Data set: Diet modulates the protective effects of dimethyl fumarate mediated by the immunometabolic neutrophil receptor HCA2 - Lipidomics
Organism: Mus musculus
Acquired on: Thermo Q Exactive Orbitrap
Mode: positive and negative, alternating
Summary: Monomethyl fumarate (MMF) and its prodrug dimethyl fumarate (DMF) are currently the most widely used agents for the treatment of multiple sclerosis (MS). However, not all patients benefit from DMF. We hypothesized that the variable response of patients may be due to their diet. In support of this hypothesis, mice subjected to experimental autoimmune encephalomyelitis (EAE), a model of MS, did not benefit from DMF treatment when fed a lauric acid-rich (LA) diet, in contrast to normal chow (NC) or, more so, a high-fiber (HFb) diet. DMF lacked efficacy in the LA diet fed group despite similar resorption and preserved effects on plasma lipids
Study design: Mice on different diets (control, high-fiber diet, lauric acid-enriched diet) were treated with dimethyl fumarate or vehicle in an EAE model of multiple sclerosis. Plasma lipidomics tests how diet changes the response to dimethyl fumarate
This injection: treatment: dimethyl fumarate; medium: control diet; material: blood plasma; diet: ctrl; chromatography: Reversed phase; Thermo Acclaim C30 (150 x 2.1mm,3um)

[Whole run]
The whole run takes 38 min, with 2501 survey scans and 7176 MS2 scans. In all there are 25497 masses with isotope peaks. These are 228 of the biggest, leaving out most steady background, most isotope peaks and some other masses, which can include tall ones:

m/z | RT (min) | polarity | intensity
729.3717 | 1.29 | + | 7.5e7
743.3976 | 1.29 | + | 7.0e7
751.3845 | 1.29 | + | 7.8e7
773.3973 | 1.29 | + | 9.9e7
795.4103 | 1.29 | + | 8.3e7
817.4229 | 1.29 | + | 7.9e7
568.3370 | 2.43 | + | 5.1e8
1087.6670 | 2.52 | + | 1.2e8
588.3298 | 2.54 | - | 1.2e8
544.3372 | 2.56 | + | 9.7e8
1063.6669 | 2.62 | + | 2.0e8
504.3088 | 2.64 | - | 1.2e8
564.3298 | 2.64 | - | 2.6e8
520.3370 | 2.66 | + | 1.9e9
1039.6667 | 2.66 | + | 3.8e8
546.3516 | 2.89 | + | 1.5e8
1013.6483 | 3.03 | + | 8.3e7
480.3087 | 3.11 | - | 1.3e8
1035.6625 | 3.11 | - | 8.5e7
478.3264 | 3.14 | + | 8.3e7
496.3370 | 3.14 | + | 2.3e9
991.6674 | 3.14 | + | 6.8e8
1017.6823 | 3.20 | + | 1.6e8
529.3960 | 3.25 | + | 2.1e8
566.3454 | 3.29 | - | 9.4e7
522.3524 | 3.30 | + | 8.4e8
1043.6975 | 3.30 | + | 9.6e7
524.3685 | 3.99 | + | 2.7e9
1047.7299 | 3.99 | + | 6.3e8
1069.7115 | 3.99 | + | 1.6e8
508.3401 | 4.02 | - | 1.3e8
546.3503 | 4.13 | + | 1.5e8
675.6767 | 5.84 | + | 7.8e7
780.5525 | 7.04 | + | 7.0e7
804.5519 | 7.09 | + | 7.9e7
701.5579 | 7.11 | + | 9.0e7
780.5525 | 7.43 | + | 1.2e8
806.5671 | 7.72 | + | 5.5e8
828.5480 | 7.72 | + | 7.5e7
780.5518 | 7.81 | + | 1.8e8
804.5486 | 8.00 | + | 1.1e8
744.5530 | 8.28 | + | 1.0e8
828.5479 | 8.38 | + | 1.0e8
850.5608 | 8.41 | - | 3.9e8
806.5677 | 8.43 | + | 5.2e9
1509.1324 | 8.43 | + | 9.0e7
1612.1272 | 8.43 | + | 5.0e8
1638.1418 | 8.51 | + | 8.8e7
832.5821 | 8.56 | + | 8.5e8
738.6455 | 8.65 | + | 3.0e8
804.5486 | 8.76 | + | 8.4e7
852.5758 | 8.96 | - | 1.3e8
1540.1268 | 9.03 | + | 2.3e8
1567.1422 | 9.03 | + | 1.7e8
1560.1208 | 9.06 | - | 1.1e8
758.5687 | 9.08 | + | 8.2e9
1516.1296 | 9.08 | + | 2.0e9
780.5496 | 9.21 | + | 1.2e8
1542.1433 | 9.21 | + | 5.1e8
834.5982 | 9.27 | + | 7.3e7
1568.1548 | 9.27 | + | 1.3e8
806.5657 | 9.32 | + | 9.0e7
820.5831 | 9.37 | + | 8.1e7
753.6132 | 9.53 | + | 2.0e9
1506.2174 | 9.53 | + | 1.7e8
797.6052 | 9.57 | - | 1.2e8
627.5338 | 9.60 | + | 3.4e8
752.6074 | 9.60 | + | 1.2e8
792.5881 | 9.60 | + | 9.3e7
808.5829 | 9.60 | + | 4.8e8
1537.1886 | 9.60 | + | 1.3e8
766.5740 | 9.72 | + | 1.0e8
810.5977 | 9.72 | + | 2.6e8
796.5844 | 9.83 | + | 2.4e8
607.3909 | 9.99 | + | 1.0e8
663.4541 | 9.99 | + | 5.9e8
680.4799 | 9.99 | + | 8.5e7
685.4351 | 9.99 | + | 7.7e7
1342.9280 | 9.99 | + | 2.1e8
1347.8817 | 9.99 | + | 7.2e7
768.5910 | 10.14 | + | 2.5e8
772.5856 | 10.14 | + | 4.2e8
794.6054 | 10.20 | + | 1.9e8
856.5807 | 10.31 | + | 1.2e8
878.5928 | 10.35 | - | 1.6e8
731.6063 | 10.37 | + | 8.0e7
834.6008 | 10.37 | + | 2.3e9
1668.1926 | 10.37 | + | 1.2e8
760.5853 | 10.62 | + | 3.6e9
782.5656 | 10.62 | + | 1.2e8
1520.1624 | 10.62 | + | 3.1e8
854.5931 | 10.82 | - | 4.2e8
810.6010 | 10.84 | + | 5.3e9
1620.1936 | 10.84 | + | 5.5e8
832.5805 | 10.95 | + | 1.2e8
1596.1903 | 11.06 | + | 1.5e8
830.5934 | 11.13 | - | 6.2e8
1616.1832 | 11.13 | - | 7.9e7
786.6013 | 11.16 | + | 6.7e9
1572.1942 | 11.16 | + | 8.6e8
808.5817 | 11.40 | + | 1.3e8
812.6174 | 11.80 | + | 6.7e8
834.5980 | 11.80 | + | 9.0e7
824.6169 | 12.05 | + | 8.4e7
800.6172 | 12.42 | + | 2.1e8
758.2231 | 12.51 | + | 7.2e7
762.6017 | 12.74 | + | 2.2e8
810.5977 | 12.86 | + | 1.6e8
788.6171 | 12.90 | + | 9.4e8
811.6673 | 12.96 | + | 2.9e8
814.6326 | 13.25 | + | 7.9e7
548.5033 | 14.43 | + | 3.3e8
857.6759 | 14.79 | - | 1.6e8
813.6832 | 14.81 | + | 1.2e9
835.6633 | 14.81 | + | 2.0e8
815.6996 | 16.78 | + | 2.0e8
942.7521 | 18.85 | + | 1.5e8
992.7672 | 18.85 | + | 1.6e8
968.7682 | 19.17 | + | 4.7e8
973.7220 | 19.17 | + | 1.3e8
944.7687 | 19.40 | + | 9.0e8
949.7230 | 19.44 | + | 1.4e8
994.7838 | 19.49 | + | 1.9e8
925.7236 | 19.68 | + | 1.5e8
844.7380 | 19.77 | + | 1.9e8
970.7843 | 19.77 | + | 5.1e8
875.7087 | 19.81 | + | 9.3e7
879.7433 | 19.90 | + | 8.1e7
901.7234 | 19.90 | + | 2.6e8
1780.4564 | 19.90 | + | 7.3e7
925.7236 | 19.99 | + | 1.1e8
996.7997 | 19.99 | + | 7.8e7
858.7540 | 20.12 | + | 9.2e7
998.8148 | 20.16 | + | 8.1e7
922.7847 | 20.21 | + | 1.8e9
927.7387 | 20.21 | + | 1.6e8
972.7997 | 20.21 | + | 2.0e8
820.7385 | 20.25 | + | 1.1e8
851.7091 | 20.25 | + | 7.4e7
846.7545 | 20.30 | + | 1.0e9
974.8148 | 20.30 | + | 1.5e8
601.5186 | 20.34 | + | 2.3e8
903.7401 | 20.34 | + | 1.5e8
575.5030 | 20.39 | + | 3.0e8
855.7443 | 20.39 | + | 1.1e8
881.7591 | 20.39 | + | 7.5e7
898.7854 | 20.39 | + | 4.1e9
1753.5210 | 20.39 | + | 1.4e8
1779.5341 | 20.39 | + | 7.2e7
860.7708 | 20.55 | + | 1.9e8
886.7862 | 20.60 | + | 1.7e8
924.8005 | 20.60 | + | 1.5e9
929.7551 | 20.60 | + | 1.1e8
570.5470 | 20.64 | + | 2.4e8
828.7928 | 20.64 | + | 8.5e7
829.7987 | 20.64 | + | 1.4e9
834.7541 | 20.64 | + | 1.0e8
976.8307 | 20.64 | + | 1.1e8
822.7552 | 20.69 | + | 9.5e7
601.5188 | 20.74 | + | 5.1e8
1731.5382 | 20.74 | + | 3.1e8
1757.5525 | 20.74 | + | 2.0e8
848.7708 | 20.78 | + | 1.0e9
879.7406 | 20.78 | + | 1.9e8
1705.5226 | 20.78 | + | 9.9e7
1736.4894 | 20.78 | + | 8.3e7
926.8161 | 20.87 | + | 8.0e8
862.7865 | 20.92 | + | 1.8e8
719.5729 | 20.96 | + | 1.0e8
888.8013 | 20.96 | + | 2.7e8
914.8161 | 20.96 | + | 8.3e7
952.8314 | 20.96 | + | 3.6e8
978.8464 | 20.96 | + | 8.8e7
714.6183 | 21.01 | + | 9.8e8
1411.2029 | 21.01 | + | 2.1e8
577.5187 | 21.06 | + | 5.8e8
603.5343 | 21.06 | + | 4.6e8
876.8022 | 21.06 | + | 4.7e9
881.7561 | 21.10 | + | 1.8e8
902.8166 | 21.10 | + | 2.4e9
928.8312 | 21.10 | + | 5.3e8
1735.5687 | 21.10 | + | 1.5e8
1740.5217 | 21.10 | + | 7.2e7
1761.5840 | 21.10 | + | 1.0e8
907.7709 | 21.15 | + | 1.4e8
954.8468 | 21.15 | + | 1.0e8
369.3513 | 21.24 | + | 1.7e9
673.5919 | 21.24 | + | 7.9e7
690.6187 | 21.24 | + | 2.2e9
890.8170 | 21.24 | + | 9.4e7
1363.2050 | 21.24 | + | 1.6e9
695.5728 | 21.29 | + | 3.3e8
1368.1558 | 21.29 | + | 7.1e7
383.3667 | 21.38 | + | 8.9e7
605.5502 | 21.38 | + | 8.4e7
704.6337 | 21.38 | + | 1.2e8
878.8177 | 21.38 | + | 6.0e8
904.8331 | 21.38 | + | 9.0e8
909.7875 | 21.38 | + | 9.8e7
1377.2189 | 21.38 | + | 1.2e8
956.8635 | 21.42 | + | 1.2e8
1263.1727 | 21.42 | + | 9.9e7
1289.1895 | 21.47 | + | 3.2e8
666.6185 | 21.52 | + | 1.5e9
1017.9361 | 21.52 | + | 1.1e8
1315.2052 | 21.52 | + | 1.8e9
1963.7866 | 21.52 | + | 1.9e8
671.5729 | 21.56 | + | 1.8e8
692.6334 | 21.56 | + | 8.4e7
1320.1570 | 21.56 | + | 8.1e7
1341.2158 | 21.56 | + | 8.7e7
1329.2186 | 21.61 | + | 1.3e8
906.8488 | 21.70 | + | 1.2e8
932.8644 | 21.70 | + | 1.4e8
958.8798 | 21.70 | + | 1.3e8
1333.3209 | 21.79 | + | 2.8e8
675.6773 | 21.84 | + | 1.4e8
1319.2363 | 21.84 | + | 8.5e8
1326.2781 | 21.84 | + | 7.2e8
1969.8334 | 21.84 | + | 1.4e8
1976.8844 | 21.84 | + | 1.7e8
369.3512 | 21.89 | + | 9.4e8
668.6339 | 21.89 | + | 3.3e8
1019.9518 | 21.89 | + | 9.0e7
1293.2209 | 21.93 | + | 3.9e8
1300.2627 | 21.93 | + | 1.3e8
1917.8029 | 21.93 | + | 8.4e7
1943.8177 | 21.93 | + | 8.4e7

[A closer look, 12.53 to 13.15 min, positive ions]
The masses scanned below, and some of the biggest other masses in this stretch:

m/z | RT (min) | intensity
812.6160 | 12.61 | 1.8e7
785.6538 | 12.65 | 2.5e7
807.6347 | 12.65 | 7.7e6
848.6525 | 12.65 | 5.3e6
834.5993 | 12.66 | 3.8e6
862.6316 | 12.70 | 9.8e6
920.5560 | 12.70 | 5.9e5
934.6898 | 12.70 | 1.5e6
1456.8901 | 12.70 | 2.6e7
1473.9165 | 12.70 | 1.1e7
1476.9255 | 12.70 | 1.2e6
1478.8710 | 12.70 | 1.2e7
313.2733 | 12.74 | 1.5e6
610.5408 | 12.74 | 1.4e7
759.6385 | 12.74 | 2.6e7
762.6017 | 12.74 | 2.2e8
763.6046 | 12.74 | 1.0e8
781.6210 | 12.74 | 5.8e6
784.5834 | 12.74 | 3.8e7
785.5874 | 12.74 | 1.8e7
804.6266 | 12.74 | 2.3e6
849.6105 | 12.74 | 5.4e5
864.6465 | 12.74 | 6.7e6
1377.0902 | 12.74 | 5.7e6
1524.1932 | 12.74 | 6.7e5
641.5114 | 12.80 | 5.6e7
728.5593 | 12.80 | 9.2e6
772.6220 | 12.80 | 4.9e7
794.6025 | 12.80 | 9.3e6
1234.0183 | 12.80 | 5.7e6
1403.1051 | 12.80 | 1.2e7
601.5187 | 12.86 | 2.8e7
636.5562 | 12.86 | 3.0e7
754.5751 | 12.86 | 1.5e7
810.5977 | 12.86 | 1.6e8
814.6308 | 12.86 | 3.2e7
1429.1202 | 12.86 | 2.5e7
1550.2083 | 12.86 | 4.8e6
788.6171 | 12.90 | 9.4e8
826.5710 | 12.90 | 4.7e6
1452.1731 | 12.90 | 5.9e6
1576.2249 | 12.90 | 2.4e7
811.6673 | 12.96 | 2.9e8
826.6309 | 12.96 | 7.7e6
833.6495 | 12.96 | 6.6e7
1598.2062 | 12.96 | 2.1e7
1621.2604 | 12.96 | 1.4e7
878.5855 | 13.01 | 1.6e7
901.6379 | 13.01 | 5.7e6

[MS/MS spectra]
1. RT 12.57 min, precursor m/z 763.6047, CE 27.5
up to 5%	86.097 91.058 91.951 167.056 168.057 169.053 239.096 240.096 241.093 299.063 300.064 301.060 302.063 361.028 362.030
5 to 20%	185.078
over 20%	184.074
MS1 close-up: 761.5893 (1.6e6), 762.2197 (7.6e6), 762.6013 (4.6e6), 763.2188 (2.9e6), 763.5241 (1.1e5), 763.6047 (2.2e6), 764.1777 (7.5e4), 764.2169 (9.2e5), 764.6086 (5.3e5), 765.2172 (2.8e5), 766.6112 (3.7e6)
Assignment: Likely the lipid PC 34:0 (C42H84NO8P, [M+H]+). What was isolated is the M+1 isotope of that ion. Estimated probability 0.85. The spectrum may be mixed.

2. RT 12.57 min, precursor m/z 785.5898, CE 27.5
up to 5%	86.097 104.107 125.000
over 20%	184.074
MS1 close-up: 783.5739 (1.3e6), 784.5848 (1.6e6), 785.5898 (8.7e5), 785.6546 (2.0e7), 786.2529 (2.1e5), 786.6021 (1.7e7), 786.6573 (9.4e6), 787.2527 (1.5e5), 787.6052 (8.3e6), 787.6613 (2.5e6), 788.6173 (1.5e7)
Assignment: Ion formula probably C42H84NNaO8P+. What was isolated is the M+1 isotope of that ion. Estimated probability 0.69. The spectrum may be mixed.

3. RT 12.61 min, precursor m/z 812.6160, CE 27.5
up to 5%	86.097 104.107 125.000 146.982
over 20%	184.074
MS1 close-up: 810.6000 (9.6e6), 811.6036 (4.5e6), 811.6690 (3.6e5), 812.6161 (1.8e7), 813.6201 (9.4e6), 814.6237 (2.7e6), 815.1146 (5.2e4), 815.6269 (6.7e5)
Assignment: Fragments are those of a phosphatidylcholine. Mass fits PC 38:3, C46H86NO8P, as [M+H]+. Only the total of carbons and double bonds is known.
Assigned peaks:
- 86.097 C5H12N+
- 184.074 C5H15NO4P+

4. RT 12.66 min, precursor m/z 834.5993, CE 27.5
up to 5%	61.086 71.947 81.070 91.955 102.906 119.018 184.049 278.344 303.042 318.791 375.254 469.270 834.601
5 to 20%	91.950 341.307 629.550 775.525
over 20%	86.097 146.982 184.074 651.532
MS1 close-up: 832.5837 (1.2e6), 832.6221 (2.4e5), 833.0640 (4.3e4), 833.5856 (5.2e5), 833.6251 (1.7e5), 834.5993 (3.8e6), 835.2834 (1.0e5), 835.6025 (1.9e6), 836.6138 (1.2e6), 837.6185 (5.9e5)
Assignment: Composition C46H86NNaO8P+; not identified further. Estimated probability 0.90. Likely class: Glycerophospholipids.
Assigned peaks:
- 86.097 C5H12N+
- 146.982 C2H5NaO4P+
- 341.307 C21H41O3+
- 775.525 C43H77NaO8P+ (loss of C3H9N)
- 834.601 C46H86NNaO8P+ precursor

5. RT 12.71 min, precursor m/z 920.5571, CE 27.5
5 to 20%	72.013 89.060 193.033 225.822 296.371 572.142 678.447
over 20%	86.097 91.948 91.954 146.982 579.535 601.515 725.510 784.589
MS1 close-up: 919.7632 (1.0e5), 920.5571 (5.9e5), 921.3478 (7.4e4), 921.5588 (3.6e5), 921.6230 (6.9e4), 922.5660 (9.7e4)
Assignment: Low-mass fragments fit 89.060 C4H9O2+, 86.097 C5H12N+. Possible markers: 86.097 (leucine or isoleucine immonium). Formula: undetermined. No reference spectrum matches.

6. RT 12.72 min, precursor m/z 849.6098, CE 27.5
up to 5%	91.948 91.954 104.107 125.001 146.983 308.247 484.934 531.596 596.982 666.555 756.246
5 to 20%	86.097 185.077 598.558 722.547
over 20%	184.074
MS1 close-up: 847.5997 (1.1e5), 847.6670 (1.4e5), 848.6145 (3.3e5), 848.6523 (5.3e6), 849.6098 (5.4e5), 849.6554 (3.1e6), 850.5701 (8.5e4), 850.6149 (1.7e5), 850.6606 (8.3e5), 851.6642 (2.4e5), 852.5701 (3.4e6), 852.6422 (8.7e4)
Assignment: Composition C46H87N2NaO8P+; not identified further. Another ion of the same compound would help confirm this. Estimated probability 0.95.
Assigned peaks:
- 86.097 C5H12N+

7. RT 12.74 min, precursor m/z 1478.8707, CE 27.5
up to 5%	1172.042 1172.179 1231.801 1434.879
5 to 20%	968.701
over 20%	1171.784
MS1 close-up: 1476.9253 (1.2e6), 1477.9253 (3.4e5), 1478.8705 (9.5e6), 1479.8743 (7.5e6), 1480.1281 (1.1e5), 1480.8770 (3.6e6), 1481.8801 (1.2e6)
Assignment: Likely formula C71H129N3O27 ([M+Na]+, ion C71H129N3NaO27+). Estimated probability 0.83.
Possible structures for C71H129N3O27 [M+Na]+ (probability):
- CCCCCCCCCCCCCC=CC(O)C(COC1OC(CO)C(OC2OC(CO)C(OC3OC(CO)C(O)C(O)C3NC(C)=O)C(OC3(C(=O)O)CC(O)C(NC(=O)CO)C(C(O)C(O)CO)O3)C2O)C(O)C1O)NC(=O)CCCCCCCCCCCCCCCCCCCCC: 0.46
- not listed: 0.54

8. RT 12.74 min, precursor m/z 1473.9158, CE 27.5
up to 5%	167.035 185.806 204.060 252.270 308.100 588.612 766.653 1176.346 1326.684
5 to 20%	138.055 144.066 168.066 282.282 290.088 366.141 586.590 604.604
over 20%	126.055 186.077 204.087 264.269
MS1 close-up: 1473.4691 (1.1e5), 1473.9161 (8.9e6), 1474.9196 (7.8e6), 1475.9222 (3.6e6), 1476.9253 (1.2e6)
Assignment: Appears at about the same time as scan 7, and the two masses fit one molecule, C71H129N3O27, as [M+Na]+ there and [M+NH4]+ here. That would make the ion C71H133N4O27+.
Assigned peaks:
- 126.055 C6H8NO2+
- 138.055 C7H8NO2+
- 144.066 C6H10NO3+
- 168.066 C8H10NO3+
- 186.077 C8H12NO4+
- 204.087 C8H14NO5+
- 252.270 C17H34N+
- 264.269 C18H34N+
- 282.282 C18H36NO+
- 290.088 C11H16NO8+
- 366.141 C14H24NO10+

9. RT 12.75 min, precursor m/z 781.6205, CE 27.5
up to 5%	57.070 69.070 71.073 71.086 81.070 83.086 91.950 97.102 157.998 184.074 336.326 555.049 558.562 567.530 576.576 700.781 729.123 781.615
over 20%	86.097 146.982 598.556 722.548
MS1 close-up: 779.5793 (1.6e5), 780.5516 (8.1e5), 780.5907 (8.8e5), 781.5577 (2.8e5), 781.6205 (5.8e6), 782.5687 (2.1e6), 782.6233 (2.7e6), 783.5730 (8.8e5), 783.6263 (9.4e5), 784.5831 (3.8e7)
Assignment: Likely formula C43H87N2O6P ([M+Na]+, ion C43H87N2NaO6P+). Estimated probability 0.97. Likely class: Sphingolipids.
Assigned peaks:
- 86.097 C5H12N+
- 146.982 C2H5NaO4P+
- 722.548 C40H78NNaO6P+ (loss of C3H9N)
- 781.615 C43H87N2NaO6P+ precursor

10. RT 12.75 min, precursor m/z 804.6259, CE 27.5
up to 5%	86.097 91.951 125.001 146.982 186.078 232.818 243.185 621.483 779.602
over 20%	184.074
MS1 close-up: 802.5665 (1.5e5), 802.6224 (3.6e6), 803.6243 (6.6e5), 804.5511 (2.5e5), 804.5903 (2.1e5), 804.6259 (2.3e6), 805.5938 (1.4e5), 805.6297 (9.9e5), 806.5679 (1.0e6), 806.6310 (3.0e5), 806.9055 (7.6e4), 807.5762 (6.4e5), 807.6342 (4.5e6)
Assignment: Likely the lipid PC 37:1 (C45H88NO8P, [M+H]+). What was isolated is the M+2 isotope of that ion. Estimated probability 0.72.

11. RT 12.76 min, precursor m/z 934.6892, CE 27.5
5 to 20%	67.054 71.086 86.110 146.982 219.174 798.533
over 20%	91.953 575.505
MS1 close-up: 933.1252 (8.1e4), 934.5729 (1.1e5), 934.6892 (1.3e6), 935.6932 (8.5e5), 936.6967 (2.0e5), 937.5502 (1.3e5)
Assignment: Low-mass fragments fit 71.086 C5H11+, 67.054 C5H7+. Formula: undetermined. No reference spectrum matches.

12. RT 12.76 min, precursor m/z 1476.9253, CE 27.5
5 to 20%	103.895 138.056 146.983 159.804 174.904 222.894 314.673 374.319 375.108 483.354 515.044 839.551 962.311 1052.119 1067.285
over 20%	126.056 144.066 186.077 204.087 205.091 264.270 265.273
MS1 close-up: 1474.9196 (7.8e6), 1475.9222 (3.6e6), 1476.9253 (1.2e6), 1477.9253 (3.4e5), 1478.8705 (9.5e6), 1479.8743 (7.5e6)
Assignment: Low-mass fragments fit 144.066 C6H10NO3+, 126.056 C6H8NO2+. Formula: undetermined. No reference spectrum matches.

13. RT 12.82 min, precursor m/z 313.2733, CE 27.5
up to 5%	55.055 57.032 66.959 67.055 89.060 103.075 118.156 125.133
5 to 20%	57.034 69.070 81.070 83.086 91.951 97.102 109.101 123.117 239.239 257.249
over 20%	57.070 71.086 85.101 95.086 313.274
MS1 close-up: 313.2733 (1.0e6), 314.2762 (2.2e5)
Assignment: [M+H-H2O]+ of MG 16:0, C19H38O4. Estimated probability 0.91.
Assigned peaks:
- 55.055 C4H7+
- 57.034 C3H5O+
- 57.070 C4H9+
- 67.055 C5H7+
- 69.070 C5H9+
- 71.086 C5H11+
- 81.070 C6H9+
- 83.086 C6H11+
- 85.101 C6H13+
- 95.086 C7H11+
- 97.102 C7H13+
- 103.075 C5H11O2+
- 109.101 C8H13+
- 123.117 C9H15+
- 125.133 C9H17+
- 239.239 C16H31O+ (loss of C3H6O2)
- 257.249 C16H33O2+ (loss of C3H4O)
- 313.274 C19H37O3+ precursor

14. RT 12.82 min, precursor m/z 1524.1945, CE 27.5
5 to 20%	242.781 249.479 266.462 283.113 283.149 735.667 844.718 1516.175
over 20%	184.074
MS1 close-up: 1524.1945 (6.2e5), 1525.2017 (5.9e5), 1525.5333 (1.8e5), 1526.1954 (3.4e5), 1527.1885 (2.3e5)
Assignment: Likely the lipid PC 34:0 (C42H84NO8P, [2M+H]+). Another ion of the same compound would help confirm this. Estimated probability 0.82.
Assigned peaks:
- 184.074 C5H15NO4P+

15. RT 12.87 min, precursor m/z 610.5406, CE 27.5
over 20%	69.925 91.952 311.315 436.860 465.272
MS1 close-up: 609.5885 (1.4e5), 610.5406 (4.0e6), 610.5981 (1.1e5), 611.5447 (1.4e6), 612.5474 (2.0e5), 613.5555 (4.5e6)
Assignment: Likely inorganic or metal-containing ion. Estimated probability 0.65.

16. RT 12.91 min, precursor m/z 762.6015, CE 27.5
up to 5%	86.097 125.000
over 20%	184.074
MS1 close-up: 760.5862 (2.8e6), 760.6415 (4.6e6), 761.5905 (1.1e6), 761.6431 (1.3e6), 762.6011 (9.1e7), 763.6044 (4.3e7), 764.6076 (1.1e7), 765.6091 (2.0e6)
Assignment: Elutes with scan 14, and together they fit one molecule, C42H84NO8P, as [2M+H]+ there and [M+H]+ here. [M+H]+ of PC 34:0, C42H84NO8P. Estimated probability 0.93.
Assigned peaks:
- 184.074 C5H15NO4P+

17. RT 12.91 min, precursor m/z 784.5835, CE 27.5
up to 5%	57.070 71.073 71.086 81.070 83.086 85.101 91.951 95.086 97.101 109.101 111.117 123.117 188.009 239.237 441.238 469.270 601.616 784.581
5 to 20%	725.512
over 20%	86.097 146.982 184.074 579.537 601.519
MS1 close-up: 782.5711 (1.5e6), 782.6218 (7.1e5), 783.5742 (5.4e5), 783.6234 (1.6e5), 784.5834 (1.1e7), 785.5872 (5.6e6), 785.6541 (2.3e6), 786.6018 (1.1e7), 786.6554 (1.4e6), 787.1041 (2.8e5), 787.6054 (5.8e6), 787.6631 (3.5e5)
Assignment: [M+Na]+ of C42H84NO8P. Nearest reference: PC 34:0; the fit is partial. Sum composition; the individual chains are not resolved. Class: phosphatidylcholine.
Assigned peaks:
- 71.086 C5H11+
- 81.070 C6H9+
- 83.086 C6H11+
- 85.101 C6H13+
- 86.097 C5H12N+
- 95.086 C7H11+
- 97.101 C7H13+
- 109.101 C8H13+
- 123.117 C9H15+
- 146.982 C2H5NaO4P+
- 725.512 C39H75NaO8P+ (loss of C3H9N)
- 784.581 C42H84NNaO8P+ precursor

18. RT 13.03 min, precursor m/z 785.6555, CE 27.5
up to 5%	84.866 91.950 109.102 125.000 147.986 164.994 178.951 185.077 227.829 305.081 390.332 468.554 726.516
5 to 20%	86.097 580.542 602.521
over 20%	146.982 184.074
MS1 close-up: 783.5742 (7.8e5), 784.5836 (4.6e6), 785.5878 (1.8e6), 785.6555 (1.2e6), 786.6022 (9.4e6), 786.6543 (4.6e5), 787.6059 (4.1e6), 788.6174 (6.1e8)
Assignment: [M+H]+ of SM 40:2;O2, C45H89N2O6P. Estimated probability 0.92.
Assigned peaks:
- 86.097 C5H12N+
- 184.074 C5H15NO4P+

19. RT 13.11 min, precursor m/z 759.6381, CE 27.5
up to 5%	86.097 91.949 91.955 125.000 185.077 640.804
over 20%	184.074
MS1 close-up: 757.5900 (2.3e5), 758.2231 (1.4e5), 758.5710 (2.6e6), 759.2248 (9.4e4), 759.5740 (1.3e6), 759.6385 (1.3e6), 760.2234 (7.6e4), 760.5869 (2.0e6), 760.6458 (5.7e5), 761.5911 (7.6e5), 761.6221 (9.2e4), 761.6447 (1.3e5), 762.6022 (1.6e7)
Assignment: This mass peaks at the same time as that of scan 9, and the two masses fit one molecule, C43H87N2O6P, as [M+Na]+ there and [M+H]+ here. [M+H]+ of SM 38:1;O2, C43H87N2O6P. Estimated probability 1.00.
Assigned peaks:
- 86.097 C5H12N+
- 184.074 C5H15NO4P+

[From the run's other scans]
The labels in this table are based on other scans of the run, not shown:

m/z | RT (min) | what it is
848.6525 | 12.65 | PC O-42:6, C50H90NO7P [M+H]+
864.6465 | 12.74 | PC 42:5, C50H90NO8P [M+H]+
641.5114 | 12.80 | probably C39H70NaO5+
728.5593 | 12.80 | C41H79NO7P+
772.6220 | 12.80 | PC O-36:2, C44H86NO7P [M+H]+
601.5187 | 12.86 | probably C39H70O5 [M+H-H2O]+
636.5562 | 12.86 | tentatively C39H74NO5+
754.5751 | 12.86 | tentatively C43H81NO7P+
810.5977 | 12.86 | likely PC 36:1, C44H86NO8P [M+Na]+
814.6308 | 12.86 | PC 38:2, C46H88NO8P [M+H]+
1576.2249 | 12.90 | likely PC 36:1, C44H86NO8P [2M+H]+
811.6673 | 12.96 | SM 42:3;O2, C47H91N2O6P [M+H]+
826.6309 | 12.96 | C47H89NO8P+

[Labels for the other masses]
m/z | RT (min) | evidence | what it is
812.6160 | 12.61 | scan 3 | PC 38:3, C46H86NO8P [M+H]+
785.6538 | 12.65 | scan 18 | SM 40:2;O2, C45H89N2O6P [M+H]+
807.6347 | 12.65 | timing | probably [M+Na]+ of the molecule that gives 785.6538 (SM 40:2;O2)
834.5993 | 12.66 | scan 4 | C46H86NNaO8P+
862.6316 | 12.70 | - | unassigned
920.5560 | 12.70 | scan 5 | unassigned
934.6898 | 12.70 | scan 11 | unassigned
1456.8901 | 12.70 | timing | probably [M+H]+ of the molecule that gives 1478.8710 (C71H129N3O27)
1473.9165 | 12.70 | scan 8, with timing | probably [M+NH4]+ of the molecule that gives 1478.8710 (C71H129N3O27)
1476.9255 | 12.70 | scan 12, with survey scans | probably an isotope peak of 1473.9165
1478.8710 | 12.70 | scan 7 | probably C71H129N3O27 [M+Na]+
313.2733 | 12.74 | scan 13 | MG 16:0, C19H38O4 [M+H-H2O]+
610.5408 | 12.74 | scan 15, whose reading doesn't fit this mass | unassigned
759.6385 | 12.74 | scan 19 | SM 38:1;O2, C43H87N2O6P [M+H]+
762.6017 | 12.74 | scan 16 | PC 34:0, C42H84NO8P [M+H]+
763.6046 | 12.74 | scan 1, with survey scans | probably an isotope peak of 762.6017
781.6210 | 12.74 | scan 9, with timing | probably [M+Na]+ of the molecule that gives 759.6385 (SM 38:1;O2)
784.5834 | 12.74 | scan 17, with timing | probably [M+Na]+ of the molecule that gives 762.6017 (PC 34:0)
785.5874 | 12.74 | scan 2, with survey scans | probably an isotope peak of 784.5834
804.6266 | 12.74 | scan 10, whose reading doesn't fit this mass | unassigned
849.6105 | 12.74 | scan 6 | probably C46H87N2NaO8P+
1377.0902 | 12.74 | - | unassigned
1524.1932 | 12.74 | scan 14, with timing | probably [2M+H]+ of the molecule that gives 762.6017 (PC 34:0)
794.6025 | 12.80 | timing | probably [M+Na]+ of the molecule that gives 772.6220 (PC O-36:2)
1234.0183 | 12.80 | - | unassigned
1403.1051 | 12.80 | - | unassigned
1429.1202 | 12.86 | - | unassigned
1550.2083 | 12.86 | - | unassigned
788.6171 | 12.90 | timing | probably [M+H]+ of the molecule that gives 810.5977 (likely PC 36:1)
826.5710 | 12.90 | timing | probably [M+K]+ of the molecule that gives 810.5977 (likely PC 36:1)
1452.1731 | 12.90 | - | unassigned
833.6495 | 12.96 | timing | probably [M+Na]+ of the molecule that gives 811.6673 (SM 42:3;O2)
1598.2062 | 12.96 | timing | probably [2M+Na]+ of the molecule that gives 1576.2249 (likely PC 36:1)
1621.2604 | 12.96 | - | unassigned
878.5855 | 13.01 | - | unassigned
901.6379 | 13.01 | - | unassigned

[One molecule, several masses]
- At 12.65 min, 2 masses probably come from one molecule, SM 40:2;O2 (C45H89N2O6P): 785.6538 [M+H]+ and 807.6347 [M+Na]+.
- At 12.70 min, 3 masses probably come from one molecule, C71H129N3O27: 1478.8710 [M+Na]+, 1456.8901 [M+H]+ and 1473.9165 [M+NH4]+.
- At 12.74 min, 3 masses probably come from one molecule, PC 34:0 (C42H84NO8P): 762.6017 [M+H]+, 784.5834 [M+Na]+ and 1524.1932 [2M+H]+.
- At 12.74 min, 2 masses probably come from one molecule, SM 38:1;O2 (C43H87N2O6P): 759.6385 [M+H]+ and 781.6210 [M+Na]+.
- At 12.80 min, 2 masses probably come from one molecule, PC O-36:2 (C44H86NO7P): 772.6220 [M+H]+ and 794.6025 [M+Na]+.
- At 12.86 min, 3 masses probably come from one molecule, likely PC 36:1 (C44H86NO8P): 810.5977 [M+Na]+, 788.6171 [M+H]+ and 826.5710 [M+K]+.
- At 12.90 min, 2 masses probably come from one molecule, likely PC 36:1 (C44H86NO8P): 1576.2249 [2M+H]+ and 1598.2062 [2M+Na]+.
- At 12.96 min, 2 masses probably come from one molecule, SM 42:3;O2 (C47H91N2O6P): 811.6673 [M+H]+ and 833.6495 [M+Na]+.